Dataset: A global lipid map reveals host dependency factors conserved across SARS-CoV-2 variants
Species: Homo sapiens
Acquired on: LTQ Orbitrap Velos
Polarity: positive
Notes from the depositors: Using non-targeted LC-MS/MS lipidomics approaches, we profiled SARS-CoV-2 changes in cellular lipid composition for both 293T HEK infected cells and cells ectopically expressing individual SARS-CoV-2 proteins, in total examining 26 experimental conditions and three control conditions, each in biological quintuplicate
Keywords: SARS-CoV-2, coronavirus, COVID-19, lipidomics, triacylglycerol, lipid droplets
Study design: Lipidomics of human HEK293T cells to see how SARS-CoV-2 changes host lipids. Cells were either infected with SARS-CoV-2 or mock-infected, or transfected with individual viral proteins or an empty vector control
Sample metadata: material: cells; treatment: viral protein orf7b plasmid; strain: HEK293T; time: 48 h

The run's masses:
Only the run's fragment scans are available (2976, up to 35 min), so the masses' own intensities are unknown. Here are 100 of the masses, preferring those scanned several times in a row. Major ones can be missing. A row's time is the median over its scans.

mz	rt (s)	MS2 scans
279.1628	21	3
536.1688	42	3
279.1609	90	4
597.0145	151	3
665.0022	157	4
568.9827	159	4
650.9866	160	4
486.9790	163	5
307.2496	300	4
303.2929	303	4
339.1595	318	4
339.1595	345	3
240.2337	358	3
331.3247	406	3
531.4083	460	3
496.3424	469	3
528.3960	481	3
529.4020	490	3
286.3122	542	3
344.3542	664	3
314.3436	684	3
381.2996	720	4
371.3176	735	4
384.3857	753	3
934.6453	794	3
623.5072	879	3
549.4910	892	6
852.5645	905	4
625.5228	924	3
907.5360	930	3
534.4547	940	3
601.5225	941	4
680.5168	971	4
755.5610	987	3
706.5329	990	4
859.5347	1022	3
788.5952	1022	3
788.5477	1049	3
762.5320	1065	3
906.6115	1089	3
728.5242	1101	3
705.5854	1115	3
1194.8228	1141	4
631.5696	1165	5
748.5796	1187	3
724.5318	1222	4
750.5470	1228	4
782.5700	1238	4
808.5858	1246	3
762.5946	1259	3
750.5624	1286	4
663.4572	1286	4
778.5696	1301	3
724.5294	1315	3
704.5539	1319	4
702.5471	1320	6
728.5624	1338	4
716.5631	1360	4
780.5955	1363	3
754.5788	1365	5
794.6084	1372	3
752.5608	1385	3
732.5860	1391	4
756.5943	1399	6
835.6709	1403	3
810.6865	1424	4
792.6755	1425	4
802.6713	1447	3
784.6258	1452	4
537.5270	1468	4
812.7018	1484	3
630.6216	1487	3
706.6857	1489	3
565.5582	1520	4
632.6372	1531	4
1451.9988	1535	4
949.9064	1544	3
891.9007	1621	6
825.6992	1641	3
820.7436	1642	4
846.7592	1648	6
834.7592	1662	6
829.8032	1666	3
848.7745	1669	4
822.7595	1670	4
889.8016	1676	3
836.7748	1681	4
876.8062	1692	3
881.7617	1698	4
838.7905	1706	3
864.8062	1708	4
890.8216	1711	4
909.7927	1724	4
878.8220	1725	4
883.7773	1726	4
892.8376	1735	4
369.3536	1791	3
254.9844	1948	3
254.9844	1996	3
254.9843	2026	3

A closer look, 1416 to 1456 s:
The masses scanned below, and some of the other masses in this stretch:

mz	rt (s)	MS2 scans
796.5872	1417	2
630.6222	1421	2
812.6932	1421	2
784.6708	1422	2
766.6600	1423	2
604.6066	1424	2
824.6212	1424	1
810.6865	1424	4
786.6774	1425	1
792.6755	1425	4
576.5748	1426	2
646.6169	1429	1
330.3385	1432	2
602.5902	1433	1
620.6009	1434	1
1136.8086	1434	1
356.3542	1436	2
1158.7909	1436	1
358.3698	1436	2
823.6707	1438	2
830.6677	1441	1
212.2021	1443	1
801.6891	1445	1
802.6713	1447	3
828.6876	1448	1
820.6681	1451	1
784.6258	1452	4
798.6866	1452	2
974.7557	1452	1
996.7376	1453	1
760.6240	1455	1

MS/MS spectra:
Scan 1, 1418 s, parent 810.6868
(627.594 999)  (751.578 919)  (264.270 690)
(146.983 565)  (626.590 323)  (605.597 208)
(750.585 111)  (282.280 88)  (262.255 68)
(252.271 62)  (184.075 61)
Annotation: HexCer 18:1;O2/24:1, C48H91NO8, [M+H]+; hexosylceramide by its class-specific fragments.
Peak formulas, by exact mass: 252.271: C17H34N+ | 262.255: C18H32N+ | 264.270: C18H34N+ | 627.594: C39H79O5+

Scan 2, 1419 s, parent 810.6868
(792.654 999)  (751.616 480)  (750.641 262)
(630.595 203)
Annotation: Tentative composition C48H92NO8+. A better scan would help confirm this. Confidence 0.74.
Peak formulas, by exact mass: 750.641: C46H86O7+• | 792.654: C48H88O8+•

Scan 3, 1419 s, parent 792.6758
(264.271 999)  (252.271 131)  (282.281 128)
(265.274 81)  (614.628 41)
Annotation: Likely the lipid HexCer 42:2;O2 (C48H91NO8, [M+H-H2O]+). Confidence 0.82.
Peak formulas, by exact mass: 252.271: C17H34N+ | 264.271: C18H34N+ | 282.281: C18H36NO+ | 614.628: C42H80NO+

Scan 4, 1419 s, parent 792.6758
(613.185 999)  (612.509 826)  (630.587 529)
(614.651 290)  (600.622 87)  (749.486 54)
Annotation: The ion is C48H90NO7+. A better scan would help confirm this. Some main peaks are unassigned, so the spectrum may be mixed.

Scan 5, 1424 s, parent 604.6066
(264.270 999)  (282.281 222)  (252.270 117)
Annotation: Cer 18:1;O2/22:0, C40H79NO3, [M+H-H2O]+; ceramide by its class-specific fragments.
Peak formulas, by exact mass: 252.270: C17H34N+ | 264.270: C18H34N+ | 282.281: C18H36NO+

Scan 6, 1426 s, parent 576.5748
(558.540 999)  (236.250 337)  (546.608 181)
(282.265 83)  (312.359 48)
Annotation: Tentative composition C38H74NO2+. Confidence 0.68.
Peak formulas, by exact mass: 558.540: C38H70O2+•

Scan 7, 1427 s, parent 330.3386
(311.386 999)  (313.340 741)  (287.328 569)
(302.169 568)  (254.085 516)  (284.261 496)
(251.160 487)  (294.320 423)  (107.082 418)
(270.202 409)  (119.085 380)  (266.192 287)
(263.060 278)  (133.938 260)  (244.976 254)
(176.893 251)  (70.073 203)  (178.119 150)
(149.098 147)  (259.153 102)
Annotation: Tentative composition C20H44NO2+. Some main peaks are unassigned, so the spectrum may be mixed.

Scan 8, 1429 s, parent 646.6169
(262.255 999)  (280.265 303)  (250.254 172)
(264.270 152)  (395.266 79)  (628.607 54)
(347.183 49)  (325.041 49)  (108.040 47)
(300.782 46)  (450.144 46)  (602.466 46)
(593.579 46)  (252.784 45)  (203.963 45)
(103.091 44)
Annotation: Likely formula C42H79NO3 ([M+H]+, ion C42H80NO3+). Confidence 0.95. Likely class: Fatty Acyls.
Peak formulas, by exact mass: 250.254: C17H32N+ | 262.255: C18H32N+ | 264.270: C18H34N+ | 280.265: C18H34NO+ | 628.607: C42H78NO2+ (loss of H2O)

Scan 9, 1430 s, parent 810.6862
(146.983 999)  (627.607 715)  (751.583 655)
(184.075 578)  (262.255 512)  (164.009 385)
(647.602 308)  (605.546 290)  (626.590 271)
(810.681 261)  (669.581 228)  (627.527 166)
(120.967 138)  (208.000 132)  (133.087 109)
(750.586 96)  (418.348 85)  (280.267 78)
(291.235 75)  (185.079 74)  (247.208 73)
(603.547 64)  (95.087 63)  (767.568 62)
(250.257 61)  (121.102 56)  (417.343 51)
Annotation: Low-mass fragments fit 133.087 C6H13O3+, 95.087 C7H11+. No confident formula. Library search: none.

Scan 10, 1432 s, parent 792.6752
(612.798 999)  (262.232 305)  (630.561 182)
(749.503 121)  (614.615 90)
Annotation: The ion is C48H90NO7+. A better scan would help confirm this. Some main peaks are unassigned, so the spectrum may be mixed.

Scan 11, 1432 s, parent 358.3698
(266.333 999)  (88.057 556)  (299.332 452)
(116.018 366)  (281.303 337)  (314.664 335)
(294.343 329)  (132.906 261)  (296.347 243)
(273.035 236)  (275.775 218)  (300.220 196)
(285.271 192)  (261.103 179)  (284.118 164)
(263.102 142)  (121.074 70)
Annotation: The ion is C22H48NO2+.

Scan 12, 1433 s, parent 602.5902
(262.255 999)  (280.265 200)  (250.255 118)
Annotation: The ion is C40H76NO2+. Confidence 1.00. Likely class: Fatty Acyls.
Peak formulas, by exact mass: 250.255: C17H32N+ | 262.255: C18H32N+ | 280.265: C18H34NO+

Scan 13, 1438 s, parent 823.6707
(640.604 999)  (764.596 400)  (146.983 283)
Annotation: Likely formula C46H93N2O6P ([M+Na]+, ion C46H93N2NaO6P+). Confidence 0.92.
Peak formulas, by exact mass: 146.983: C2H5NaO4P+ | 764.596: C43H84NNaO6P+ (loss of C3H9N)

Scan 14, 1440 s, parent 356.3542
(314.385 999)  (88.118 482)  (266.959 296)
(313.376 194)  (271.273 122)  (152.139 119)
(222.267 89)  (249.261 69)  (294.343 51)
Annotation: Tentative composition C22H46NO2+. Some main peaks are unassigned, so the spectrum may be mixed.

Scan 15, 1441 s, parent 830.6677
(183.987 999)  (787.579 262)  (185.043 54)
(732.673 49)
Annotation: Tentative composition C47H93NO8P+.

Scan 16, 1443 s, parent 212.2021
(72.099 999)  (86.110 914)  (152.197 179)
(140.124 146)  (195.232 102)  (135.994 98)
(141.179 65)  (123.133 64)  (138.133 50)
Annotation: Tentative composition C13H26NO+. Some main peaks are unassigned, so the spectrum may be mixed.

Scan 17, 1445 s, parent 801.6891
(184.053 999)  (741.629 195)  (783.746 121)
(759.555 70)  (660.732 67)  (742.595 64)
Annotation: Likely the lipid SM 41:1;O2 (C46H93N2O6P, [M+H]+). A better scan would help confirm this. Confidence 0.80.
Peak formulas, by exact mass: 741.629: C43H86N2O5P+ (loss of C3H8O)

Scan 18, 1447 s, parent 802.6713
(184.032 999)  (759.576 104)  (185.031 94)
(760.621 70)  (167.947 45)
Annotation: Likely formula C46H92NO7P ([M+H]+, ion C46H93NO7P+). A better scan would help confirm this. Confidence 0.71.

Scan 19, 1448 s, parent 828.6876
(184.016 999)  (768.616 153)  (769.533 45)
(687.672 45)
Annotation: Tentative composition C48H95NO7P+. A better scan would help confirm this.

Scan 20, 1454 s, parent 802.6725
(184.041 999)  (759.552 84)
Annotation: Tentative composition C46H93NO7P+. A better scan would help confirm this.

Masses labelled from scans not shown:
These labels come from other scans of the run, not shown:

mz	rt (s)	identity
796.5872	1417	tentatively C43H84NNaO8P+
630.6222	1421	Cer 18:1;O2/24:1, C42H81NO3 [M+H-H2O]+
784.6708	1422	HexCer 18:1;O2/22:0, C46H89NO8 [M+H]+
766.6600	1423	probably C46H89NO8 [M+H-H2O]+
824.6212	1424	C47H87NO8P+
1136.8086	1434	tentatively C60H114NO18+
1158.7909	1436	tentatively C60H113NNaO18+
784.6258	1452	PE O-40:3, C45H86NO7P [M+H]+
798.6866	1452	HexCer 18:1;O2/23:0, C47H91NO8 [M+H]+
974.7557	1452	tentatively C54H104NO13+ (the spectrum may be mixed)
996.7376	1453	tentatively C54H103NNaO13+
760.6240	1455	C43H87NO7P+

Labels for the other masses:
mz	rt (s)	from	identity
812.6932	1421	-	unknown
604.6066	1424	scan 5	Cer 18:1;O2/22:0, C40H79NO3 [M+H-H2O]+
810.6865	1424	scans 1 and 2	HexCer 18:1;O2/24:1, C48H91NO8 [M+H]+
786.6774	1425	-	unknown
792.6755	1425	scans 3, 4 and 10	likely HexCer 42:2;O2, C48H91NO8 [M+H-H2O]+
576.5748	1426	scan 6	tentatively C38H74NO2+
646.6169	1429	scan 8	probably C42H79NO3 [M+H]+
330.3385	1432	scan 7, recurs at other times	tentatively C20H44NO2+ (the spectrum may be mixed) (perhaps background, or a peak's tail)
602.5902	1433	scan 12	C40H76NO2+
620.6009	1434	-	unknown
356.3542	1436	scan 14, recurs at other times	tentatively C22H46NO2+ (the spectrum may be mixed) (perhaps background, or a peak's tail)
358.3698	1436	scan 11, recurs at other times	probably C22H48NO2+ (perhaps background, or a peak's tail)
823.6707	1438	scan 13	probably C46H93N2O6P [M+Na]+
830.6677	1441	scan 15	tentatively C47H93NO8P+
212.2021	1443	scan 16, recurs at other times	tentatively C13H26NO+ (the spectrum may be mixed) (perhaps background, or a peak's tail)
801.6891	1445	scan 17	likely SM 41:1;O2, C46H93N2O6P [M+H]+
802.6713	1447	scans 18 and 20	probably C46H92NO7P [M+H]+
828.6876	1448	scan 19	tentatively C48H95NO7P+
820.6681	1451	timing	probably [M+Na]+ of the molecule that gives 798.6866 (HexCer 18:1;O2/23:0)

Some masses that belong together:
- At 1452 s, 2 masses probably come from one molecule, HexCer 18:1;O2/23:0 (C47H91NO8): 798.6866 [M+H]+ and 820.6681 [M+Na]+.